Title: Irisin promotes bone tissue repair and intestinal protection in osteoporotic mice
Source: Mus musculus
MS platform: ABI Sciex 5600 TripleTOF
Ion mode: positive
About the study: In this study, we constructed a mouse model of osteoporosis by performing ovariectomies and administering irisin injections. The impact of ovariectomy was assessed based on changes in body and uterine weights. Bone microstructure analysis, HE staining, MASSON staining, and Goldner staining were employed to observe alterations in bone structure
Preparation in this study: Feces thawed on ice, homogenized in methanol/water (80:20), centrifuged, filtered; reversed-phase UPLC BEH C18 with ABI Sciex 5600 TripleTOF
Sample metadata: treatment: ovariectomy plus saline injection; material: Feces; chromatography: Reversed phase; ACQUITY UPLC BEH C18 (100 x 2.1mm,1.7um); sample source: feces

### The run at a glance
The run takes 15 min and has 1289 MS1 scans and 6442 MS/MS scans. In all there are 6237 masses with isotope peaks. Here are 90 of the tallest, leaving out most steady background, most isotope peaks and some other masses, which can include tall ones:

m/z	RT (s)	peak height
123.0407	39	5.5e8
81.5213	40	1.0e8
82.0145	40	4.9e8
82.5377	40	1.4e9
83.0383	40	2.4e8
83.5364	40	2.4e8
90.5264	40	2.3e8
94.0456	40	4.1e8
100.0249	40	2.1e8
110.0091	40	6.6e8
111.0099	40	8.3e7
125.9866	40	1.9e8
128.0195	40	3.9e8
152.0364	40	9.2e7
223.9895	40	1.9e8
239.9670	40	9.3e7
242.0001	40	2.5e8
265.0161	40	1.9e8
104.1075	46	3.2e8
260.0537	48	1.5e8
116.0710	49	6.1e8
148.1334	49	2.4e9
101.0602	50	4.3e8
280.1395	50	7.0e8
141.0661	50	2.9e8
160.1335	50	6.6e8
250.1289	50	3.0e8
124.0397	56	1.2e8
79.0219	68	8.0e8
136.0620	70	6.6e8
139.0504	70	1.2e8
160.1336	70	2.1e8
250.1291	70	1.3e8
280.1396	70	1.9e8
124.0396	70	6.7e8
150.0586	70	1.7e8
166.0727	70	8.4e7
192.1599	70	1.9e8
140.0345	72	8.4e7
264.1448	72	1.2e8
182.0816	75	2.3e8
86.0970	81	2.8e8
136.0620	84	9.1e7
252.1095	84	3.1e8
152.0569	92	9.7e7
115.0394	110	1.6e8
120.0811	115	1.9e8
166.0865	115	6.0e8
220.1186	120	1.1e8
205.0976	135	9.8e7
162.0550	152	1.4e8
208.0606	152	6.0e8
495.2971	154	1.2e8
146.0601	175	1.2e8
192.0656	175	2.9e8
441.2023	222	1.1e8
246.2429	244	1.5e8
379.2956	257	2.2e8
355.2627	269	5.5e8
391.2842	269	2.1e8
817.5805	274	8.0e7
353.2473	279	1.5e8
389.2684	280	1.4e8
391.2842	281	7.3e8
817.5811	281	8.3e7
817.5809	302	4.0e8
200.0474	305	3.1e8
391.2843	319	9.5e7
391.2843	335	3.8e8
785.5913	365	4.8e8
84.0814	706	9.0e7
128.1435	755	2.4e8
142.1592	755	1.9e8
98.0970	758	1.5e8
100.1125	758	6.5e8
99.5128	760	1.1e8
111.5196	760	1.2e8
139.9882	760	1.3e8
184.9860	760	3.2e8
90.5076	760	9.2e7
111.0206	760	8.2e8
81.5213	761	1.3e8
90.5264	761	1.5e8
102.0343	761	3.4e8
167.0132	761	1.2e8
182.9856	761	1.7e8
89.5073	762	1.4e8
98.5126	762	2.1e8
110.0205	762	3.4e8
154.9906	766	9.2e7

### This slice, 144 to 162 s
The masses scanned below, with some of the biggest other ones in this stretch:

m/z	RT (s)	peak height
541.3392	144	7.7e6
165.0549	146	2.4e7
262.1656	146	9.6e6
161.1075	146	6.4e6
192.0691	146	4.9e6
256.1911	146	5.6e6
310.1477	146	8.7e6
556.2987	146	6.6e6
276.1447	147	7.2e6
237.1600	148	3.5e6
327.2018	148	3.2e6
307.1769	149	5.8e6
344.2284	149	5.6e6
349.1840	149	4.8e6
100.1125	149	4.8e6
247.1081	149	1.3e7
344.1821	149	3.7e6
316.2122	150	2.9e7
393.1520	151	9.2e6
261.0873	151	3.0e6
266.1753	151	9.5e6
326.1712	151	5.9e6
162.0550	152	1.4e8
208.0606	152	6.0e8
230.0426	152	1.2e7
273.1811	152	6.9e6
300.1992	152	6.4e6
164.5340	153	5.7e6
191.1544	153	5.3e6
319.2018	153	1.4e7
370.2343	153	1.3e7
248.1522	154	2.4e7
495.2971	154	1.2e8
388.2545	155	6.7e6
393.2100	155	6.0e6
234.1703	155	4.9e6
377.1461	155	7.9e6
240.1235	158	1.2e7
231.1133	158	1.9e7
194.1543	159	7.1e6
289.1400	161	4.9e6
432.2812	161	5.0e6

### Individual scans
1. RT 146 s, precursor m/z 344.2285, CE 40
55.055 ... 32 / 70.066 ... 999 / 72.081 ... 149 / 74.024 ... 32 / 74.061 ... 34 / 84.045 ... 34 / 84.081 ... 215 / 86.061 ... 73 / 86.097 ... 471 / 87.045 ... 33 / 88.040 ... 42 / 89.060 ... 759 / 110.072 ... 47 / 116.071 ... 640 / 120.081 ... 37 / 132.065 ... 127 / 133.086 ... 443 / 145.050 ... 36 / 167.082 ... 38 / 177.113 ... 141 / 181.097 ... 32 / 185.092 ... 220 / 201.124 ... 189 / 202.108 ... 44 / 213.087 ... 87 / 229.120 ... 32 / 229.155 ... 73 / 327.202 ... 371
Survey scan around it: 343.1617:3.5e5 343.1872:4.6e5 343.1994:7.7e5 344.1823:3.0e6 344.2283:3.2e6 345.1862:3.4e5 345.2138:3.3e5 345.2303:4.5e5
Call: Best ion formula, uncertain: C14H34NO8+. Confidence 0.82. The spectrum may be mixed.
Peaks: 89.060: C4H9O2+; 133.086: C6H13O3+; 177.113: C8H17O4+; 327.202: C14H31O8+ (NH3 lost)

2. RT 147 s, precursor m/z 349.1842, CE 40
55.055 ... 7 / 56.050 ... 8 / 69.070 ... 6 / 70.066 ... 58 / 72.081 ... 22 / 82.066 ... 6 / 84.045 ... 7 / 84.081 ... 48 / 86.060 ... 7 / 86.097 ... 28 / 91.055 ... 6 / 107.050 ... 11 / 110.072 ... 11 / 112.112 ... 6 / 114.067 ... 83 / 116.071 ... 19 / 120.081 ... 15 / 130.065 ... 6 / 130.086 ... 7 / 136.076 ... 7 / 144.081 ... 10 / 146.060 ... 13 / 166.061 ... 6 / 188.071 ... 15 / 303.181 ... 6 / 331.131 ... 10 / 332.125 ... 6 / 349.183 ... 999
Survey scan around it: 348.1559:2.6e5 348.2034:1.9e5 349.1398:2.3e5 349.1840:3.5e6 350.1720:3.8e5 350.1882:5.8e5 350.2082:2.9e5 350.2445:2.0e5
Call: Comes out with scan 1, and together they fit one molecule, C14H30O8, as [M+NH4]+ there and [M+Na]+ here. From this scan alone: By mass alone: 144.081 C10H10N+, 130.065 C9H8N+, 120.081 C8H10N+, 116.071 C5H10NO2+, 114.067 C4H8N3O+, 112.112 C7H14N+, 107.050 C7H7O+, 91.055 C7H7+, 86.097 C5H12N+, 86.060 C4H8NO+, 84.081 C5H10N+, 84.045 C4H6NO+, 82.066 C5H8N+, 72.081 C4H10N+, 70.066 C4H8N+, 69.070 C5H9+, 56.050 C3H6N+, 55.055 C4H7+. Often a marker: 120.081 (phenylalanine immonium), 86.097 (leucine or isoleucine immonium), 84.081 (lysine or pipecolate immonium); isomers are possible. No formula scored well. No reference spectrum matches.

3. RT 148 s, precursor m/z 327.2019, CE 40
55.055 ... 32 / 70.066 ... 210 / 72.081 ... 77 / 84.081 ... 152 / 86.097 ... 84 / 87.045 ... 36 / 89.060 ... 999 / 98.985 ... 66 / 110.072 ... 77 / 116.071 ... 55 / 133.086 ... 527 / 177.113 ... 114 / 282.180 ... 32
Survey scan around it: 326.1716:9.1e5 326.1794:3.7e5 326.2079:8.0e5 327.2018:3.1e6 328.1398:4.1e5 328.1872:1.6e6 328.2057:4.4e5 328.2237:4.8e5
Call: Comes out with scan 1, and together they fit one molecule, C14H30O8, as [M+NH4]+ there and [M+H]+ here. From this scan alone: By mass alone: 116.071 C5H10NO2+, 89.060 C4H9O2+, 86.097 C5H12N+, 84.081 C5H10N+, 72.081 C4H10N+, 70.066 C4H8N+. Often a marker: 89.060 (polyethylene glycol unit), 84.081 (lysine or pipecolate immonium), 70.066 (proline immonium); isomers are possible. No formula scored well. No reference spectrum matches.

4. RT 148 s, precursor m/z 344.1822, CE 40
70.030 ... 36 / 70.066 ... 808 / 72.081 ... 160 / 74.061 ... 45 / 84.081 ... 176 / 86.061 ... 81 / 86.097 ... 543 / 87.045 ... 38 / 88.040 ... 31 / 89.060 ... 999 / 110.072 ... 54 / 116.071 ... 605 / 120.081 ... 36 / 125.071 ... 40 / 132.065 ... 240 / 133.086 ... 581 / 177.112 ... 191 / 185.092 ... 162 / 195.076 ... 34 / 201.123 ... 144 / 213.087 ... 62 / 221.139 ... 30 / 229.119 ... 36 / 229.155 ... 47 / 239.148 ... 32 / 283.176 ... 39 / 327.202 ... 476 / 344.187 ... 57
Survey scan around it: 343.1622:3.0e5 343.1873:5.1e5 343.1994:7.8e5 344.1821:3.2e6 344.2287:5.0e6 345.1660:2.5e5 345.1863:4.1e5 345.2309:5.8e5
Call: Likely formula C15H25N3O6 ([M+H]+, ion C15H26N3O6+). Confidence 0.90.
Peaks: 70.066: C4H8N+; 72.081: C4H10N+; 74.061: C3H8NO+; 84.081: C5H10N+; 86.061: C4H8NO+; 86.097: C5H12N+; 89.060: C4H9O2+; 110.072: C5H8N3+; 116.071: C5H10NO2+; 125.071: C6H9N2O+; 132.065: C5H10NO3+; 133.086: C6H13O3+; 177.112: C8H17O4+; 185.092: C8H13N2O3+; 201.123: C9H17N2O3+; 213.087: C9H13N2O4+; 229.155: C11H21N2O3+

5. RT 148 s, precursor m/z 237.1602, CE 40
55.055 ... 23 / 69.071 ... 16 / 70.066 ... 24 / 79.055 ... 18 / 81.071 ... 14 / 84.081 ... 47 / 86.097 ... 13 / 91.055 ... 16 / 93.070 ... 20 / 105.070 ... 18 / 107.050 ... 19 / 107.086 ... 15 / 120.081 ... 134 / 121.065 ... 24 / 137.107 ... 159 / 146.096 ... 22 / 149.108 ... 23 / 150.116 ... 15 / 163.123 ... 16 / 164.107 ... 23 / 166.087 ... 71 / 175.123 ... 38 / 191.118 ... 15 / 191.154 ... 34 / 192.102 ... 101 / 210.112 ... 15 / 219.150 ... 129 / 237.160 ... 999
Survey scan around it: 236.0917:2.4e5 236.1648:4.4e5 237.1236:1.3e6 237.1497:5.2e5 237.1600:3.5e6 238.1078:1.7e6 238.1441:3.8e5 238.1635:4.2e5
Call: Ion formula C13H21N2O2+; adduct and structure open. Confidence 0.97.
Peaks: 55.055: C4H7+; 69.071: C5H9+; 70.066: C4H8N+; 79.055: C6H7+; 81.071: C6H9+; 84.081: C5H10N+; 86.097: C5H12N+; 91.055: C7H7+; 93.070: C7H9+; 105.070: C8H9+; 107.050: C7H7O+; 107.086: C8H11+; 120.081: C8H10N+; 121.065: C8H9O+; 137.107: C8H13N2+; 146.096: C10H12N+ (C3H9NO2 lost); 149.108: C9H13N2+ (C4H8O2 lost); 163.123: C10H15N2+ (C3H6O2 lost); 164.107: C10H14NO+ (C3H7NO lost); 166.087: C9H12NO2+ (C4H9N lost); 175.123: C11H15N2+ (C2H6O2 lost); 191.118: C11H15N2O+ (C2H6O lost); 191.154: C12H19N2+ (CH2O2 lost); 192.102: C11H14NO2+ (C2H7N lost); 219.150: C13H19N2O+ (H2O lost); 237.160: precursor

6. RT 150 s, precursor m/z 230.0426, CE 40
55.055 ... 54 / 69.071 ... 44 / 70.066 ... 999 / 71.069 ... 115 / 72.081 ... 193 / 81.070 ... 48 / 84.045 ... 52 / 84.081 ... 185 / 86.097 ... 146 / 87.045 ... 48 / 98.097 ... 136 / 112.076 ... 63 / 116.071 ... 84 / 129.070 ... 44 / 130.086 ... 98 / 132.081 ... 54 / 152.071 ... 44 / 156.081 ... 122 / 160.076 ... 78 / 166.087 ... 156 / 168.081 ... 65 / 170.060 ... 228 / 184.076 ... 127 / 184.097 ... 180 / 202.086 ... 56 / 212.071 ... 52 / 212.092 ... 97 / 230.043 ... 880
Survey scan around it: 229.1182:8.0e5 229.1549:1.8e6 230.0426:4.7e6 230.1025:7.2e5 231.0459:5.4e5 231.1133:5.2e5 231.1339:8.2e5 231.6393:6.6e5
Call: Ion formula C10H9NNaO4+; adduct and structure open. This ion alone may not settle the call.

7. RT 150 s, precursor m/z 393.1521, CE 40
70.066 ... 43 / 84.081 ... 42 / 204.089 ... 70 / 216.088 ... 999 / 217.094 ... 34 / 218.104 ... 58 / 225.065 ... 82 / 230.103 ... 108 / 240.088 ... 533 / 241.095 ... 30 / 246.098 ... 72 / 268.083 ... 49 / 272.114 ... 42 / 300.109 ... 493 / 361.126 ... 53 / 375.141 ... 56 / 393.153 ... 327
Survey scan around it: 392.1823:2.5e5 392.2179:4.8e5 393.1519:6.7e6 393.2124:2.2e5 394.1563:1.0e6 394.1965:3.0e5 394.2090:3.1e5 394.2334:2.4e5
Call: [M+H]+ of C16H20N6O6; best candidate, uncertain: COC(=O)NC(C(=O)OC)C(O)Cc1c(C)nc2n(C)c3nc[nH]c3c(=O)n12. Confidence 0.66. Likely class: Carboxylic acids and derivatives.
Possible structures for C16H20N6O6 [M+H]+ (probability): COC(=O)NC(C(=O)OC)C(O)Cc1c(C)nc2n(C)c3nc[nH]c3c(=O)n12: 0.66; COC(=O)NC(CC(O)c1c(C)nc2n(C)c3nc[nH]c3c(=O)n12)C(=O)OC (in silico): 0.03; not listed: 0.31
Peaks: 70.066: C4H8N+; 84.081: C5H10N+; 204.089: C9H10N5O+; 216.088: C9H14NO5+; 230.103: C10H16NO5+; 246.098: C10H16NO6+; 272.114: C12H18NO6+; 300.109: C11H16N4O6+•; 361.126: C15H17N6O5+ (CH4O lost); 375.141: C16H19N6O5+ (H2O lost); 393.153: precursor

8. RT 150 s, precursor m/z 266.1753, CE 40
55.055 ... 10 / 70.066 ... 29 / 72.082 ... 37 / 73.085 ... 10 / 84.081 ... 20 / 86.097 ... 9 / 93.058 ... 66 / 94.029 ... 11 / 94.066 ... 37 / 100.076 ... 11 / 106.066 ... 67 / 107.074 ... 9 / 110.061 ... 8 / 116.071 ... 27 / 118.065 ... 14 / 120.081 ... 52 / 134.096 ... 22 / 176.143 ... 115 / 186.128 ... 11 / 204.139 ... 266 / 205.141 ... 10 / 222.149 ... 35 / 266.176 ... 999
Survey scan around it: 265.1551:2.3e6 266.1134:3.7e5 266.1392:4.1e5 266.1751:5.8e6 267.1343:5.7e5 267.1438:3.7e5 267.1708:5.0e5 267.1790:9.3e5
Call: Best ion formula, uncertain: C15H24NO3+. Confidence 0.70.
Peaks: 70.066: C4H8N+; 72.082: C4H10N+; 84.081: C5H10N+; 93.058: C6H7N+•; 94.029: C5H4NO+; 94.066: C6H8N+; 100.076: C5H10NO+; 106.066: C7H8N+; 116.071: C5H10NO2+; 118.065: C8H8N+; 120.081: C8H10N+; 134.096: C9H12N+; 176.143: C12H18N+ (C3H6O3 lost); 186.128: C13H16N+; 204.139: C13H18NO+ (C2H6O2 lost); 222.149: C13H20NO2+ (C2H4O lost); 266.176: precursor

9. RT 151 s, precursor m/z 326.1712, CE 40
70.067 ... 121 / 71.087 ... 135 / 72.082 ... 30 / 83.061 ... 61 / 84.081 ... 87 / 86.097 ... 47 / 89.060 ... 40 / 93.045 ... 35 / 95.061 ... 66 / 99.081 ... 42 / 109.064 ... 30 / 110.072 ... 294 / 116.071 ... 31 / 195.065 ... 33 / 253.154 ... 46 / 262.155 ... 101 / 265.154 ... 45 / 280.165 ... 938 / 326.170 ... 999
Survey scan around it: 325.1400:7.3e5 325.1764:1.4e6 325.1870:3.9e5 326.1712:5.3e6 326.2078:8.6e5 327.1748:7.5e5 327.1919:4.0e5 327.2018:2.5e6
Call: Best ion formula, uncertain: C15H24N3O5+. This ion alone may not settle the call. Confidence 0.90.
Peaks: 83.061: C4H7N2+; 84.081: C5H10N+; 86.097: C5H12N+; 89.060: C4H9O2+; 95.061: C5H7N2+; 99.081: C6H11O+; 110.072: C5H8N3+; 262.155: C14H20N3O2+ (CH2O2 + H2O lost); 280.165: C14H22N3O3+ (CH2O2 lost); 326.170: precursor

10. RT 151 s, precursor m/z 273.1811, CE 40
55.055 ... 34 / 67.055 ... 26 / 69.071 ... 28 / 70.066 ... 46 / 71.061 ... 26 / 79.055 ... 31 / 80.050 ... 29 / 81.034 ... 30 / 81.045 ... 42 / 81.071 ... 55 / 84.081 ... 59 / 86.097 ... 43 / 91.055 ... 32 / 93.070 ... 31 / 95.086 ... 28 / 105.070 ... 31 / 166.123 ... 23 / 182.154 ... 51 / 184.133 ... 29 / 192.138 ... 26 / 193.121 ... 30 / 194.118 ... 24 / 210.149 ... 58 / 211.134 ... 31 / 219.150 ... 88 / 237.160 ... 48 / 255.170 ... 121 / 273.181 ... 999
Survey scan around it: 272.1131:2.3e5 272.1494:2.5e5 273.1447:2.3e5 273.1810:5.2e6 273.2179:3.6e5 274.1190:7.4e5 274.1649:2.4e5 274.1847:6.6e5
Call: Best ion formula, uncertain: C13H25N2O4+. Confidence 0.54.
Peaks: 55.055: C4H7+; 67.055: C5H7+; 69.071: C5H9+; 70.066: C4H8N+; 71.061: C3H7N2+; 79.055: C6H7+; 80.050: C5H6N+; 81.034: C5H5O+; 81.045: C4H5N2+; 81.071: C6H9+; 84.081: C5H10N+; 86.097: C5H12N+; 91.055: C7H7+; 93.070: C7H9+; 95.086: C7H11+; 105.070: C8H9+; 166.123: C10H16NO+; 182.154: C11H20NO+ (C2H5NO3 lost); 184.133: C10H18NO2+ (C3H7NO2 lost); 192.138: C12H18NO+; 194.118: C11H16NO2+; 210.149: C12H20NO2+ (CH5NO2 lost); 211.134: C12H19O3+ (CH6N2O lost); 219.150: C13H19N2O+ (3 H2O lost); 237.160: C13H21N2O2+ (2 H2O lost); 255.170: C13H23N2O3+ (H2O lost); 273.181: precursor

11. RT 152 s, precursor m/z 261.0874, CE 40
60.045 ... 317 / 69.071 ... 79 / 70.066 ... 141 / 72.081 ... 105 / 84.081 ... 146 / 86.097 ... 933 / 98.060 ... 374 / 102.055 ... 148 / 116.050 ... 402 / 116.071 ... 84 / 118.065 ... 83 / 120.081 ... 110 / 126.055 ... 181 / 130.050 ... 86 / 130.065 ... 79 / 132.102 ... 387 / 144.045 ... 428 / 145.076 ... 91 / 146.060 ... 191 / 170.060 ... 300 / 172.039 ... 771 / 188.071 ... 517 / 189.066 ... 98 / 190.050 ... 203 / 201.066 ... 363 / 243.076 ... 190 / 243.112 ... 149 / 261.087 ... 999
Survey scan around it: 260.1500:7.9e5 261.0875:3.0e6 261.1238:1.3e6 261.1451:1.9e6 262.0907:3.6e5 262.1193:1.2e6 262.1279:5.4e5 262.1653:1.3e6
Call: Likely formula C13H12N2O4 ([M+H]+, ion C13H13N2O4+). Confidence 0.79. The spectrum may be mixed.
Peaks: 60.045: C2H6NO+; 69.071: C5H9+; 70.066: C4H8N+; 98.060: C5H8NO+; 102.055: C4H8NO2+; 116.050: C8H6N+; 118.065: C8H8N+; 120.081: C8H10N+; 126.055: C6H8NO2+; 130.050: C5H8NO3+; 130.065: C9H8N+; 144.045: C9H6NO+; 145.076: C9H9N2+; 146.060: C9H8NO+; 170.060: C11H8NO+ (C2H5NO3 lost); 172.039: C10H6NO2+ (C3H7NO2 lost); 188.071: C11H10NO2+ (C2H3NO2 lost); 189.066: C10H9N2O2+ (C3H4O2 lost); 190.050: C10H8NO3+ (C3H5NO lost); 201.066: C11H9N2O2+ (C2H4O2 lost); 243.076: C13H11N2O3+ (H2O lost); 261.087: precursor

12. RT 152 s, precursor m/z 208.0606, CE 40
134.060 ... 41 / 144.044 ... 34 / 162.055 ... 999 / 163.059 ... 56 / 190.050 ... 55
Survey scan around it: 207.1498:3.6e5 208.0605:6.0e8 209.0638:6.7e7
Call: Likely formula C10H9NO4 ([M+H]+, ion C10H10NO4+). Confidence 0.98.
Possible structures for C10H9NO4 [M+H]+ (probability): 2-(6-hydroxy-2-oxo-1,3-dihydroindol-3-yl)acetic acid, O=C(O)CC1C(=O)Nc2cc(O)ccc21: 0.08; 2-(7-hydroxy-2-oxo-1,3-dihydroindol-3-yl)acetic acid, O=C(O)CC1C(=O)Nc2c(O)cccc21: 0.07; 2-(5-hydroxy-2-oxo-1,3-dihydroindol-3-yl)acetic acid, O=C(O)CC1C(=O)Nc2ccc(O)cc21 (in silico): 0.05; not listed: 0.80
Peaks: 134.060: C8H8NO+ (C2H2O3 lost); 162.055: C9H8NO2+ (CH2O2 lost); 190.050: C10H8NO3+ (H2O lost)

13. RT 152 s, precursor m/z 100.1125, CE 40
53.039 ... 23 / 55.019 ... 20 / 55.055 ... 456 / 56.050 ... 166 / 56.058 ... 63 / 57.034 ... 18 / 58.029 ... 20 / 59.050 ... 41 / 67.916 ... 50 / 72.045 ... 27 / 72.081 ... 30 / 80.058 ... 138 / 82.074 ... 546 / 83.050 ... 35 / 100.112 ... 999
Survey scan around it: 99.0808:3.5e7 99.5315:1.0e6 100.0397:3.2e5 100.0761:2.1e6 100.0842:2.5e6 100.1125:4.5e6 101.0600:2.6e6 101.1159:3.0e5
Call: Best ion formula, uncertain: C6H14N+. The call may need more than this one scan. The spectrum may be mixed.

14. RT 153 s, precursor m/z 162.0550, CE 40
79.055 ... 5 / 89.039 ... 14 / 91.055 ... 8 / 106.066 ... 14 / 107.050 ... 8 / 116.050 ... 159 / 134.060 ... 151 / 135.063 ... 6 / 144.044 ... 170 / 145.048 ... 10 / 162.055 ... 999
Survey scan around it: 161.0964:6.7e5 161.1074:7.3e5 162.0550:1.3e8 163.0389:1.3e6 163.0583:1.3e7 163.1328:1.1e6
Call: Appears at about the same time as scan 12, which has this ion among its fragments, so it may be a piece broken off in the ion source. From this scan alone: Ion formula C9H8NO2+; adduct and structure open. Confidence 1.00. Likely class: Quinolines and derivatives. May be an in-source fragment.
Peaks: 89.039: C7H5+ (C2H3NO2 lost); 91.055: C7H7+ (C2HNO2 lost); 106.066: C7H8N+ (C2O2 lost); 107.050: C7H7O+ (C2HNO lost); 116.050: C8H6N+ (CH2O2 lost); 134.060: C8H8NO+ (CO lost); 144.044: C9H6NO+ (H2O lost); 162.055: precursor

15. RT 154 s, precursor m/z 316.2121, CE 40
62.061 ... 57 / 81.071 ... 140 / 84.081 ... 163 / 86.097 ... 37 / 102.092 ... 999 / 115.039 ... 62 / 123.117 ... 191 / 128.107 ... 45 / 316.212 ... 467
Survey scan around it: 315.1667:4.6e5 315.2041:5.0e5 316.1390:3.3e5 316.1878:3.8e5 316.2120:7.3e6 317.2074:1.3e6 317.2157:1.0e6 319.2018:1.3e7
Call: Likely formula C16H29NO5 ([M+H]+, ion C16H30NO5+). Confidence 0.97. Likely class: Fatty Acyls.
Possible structures for C16H29NO5 [M+H]+ (probability): COC(=O)CCC(=O)OCCN1C(C)(C)CC(O)CC1(C)C: 0.10; CC1(C)CC(OC(=O)CCCC(=O)O)CC(C)(C)N1CCO (in silico): 0.04; COC(=O)CCC(=O)OC1CC(C)(C)N(CCO)C(C)(C)C1 (in silico): 0.04; not listed: 0.82
Peaks: 62.061: C2H8NO+; 81.071: C6H9+; 84.081: C5H10N+; 102.092: C5H12NO+; 115.039: C5H7O3+; 123.117: C9H15+; 128.107: C7H14NO+; 316.212: precursor

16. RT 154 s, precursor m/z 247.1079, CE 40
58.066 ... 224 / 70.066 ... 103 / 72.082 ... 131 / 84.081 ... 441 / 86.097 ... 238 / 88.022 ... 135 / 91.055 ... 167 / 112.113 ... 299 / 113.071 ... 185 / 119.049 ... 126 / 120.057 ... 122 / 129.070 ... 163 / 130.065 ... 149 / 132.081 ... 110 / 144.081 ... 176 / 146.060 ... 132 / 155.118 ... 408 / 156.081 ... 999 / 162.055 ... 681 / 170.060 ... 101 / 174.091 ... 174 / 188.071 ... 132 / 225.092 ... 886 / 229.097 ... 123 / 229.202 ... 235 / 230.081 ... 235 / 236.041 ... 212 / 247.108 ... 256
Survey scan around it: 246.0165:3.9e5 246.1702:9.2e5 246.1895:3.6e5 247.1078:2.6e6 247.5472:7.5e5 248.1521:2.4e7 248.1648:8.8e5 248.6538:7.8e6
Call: Best ion formula, uncertain: C13H15N2O3+. Confidence 0.72.
Peaks: 58.066: C3H8N+; 70.066: C4H8N+; 72.082: C4H10N+; 84.081: C5H10N+; 91.055: C7H7+; 113.071: C5H9N2O+; 119.049: C8H7O+; 120.057: C8H8O+•; 129.070: C10H9+; 130.065: C9H8N+; 132.081: C9H10N+; 144.081: C10H10N+; 146.060: C9H8NO+; 156.081: C11H10N+ (C2H5NO3 lost); 162.055: C9H8NO2+ (C4H7NO lost); 170.060: C11H8NO+ (C2H7NO2 lost); 174.091: C11H12NO+ (C2H3NO2 lost); 188.071: C11H10NO2+ (C2H5NO lost); 229.097: C13H13N2O2+ (H2O lost); 230.081: C13H12NO3+ (NH3 lost); 247.108: precursor

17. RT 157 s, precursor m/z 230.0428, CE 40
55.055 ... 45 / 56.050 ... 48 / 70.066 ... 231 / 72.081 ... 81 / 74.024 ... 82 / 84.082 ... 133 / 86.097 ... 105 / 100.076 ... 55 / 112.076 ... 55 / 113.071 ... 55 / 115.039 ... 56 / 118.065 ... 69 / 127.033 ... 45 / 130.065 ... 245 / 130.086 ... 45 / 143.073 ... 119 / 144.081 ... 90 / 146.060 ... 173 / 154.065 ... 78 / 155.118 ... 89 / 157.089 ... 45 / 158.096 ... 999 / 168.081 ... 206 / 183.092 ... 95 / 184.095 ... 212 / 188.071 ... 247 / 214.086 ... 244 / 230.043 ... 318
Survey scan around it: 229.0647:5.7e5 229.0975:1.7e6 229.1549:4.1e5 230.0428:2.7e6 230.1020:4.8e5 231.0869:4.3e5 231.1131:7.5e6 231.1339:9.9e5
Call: Elutes with scan 12, and the two masses fit one molecule, C10H9NO4, as [M+H]+ there and [M+Na]+ here. The ion is then C10H9NNaO4+.

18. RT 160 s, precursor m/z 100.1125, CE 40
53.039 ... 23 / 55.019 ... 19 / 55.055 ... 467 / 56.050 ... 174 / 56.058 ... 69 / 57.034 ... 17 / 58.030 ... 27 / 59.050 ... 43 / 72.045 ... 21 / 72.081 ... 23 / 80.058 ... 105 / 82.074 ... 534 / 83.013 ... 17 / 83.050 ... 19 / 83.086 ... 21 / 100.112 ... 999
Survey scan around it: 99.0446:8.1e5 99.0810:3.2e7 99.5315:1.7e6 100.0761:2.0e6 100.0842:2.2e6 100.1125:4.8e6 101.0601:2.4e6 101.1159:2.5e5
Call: Best ion formula, uncertain: C6H14N+. May be an in-source fragment. The spectrum may be mixed.

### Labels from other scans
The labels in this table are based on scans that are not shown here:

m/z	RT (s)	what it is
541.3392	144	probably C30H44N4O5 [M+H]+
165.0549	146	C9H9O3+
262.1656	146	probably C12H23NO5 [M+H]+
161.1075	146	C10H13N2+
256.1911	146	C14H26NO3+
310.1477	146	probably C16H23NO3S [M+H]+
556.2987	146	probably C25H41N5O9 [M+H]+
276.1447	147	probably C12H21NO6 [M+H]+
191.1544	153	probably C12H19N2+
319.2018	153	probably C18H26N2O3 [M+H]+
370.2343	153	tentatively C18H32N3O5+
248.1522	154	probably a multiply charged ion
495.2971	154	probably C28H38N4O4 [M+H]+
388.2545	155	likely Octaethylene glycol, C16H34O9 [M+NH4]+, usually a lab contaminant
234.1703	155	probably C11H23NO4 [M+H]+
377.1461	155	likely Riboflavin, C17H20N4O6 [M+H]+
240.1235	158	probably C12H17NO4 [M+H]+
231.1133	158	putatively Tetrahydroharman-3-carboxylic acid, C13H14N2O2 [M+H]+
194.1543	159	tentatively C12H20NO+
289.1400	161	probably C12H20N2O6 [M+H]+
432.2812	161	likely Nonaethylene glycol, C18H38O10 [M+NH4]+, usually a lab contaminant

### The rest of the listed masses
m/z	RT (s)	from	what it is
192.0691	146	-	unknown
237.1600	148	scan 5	C13H21N2O2+
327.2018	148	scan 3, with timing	probably [M+H]+ of the molecule that gives 344.2284 (tentatively C14H30O8)
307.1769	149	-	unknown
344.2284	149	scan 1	tentatively C14H34NO8+ (the spectrum may be mixed), which with 327.2018 and 349.1840 fits [M+NH4]+ of C14H30O8
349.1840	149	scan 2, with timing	probably [M+Na]+ of the molecule that gives 344.2284 (tentatively C14H30O8)
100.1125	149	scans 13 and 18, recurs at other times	tentatively C6H14N+ (the spectrum may be mixed) (perhaps background, or a peak's tail)
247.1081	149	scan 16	tentatively C13H15N2O3+
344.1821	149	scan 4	probably C15H25N3O6 [M+H]+
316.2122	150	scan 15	probably C16H29NO5 [M+H]+
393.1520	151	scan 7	tentatively COC(=O)NC(C(=O)OC)C(O)Cc1c(C)nc2n(C)c3nc[nH]c3c(=O)n12, C16H20N6O6 [M+H]+
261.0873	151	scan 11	probably C13H12N2O4 [M+H]+ (the spectrum may be mixed)
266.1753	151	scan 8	tentatively C15H24NO3+
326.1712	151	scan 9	tentatively C15H24N3O5+
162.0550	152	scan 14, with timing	C9H8NO2+, probably an in-source fragment of the molecule that gives 208.0606 (C10H9NO4)
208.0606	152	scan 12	probably C10H9NO4 [M+H]+
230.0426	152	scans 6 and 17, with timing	probably [M+Na]+ of the molecule that gives 208.0606 (C10H9NO4)
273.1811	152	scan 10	tentatively C13H25N2O4+
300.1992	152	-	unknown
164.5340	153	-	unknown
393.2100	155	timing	probably [M+Na]+ of the molecule that gives 388.2545 (likely Octaethylene glycol), usually a lab contaminant

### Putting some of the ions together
- At 149 s, 3 masses probably come from one molecule, C14H30O8: 344.2284 [M+NH4]+, 327.2018 [M+H]+ and 349.1840 [M+Na]+.
- At 152 s, 3 masses probably come from one molecule, C10H9NO4: 208.0606 [M+H]+, 230.0426 [M+Na]+ and 162.0550 fragment.
- At 155 s, 2 masses probably come from one molecule, likely Octaethylene glycol (C16H34O9), usually a lab contaminant: 388.2545 [M+NH4]+ and 393.2100 [M+Na]+.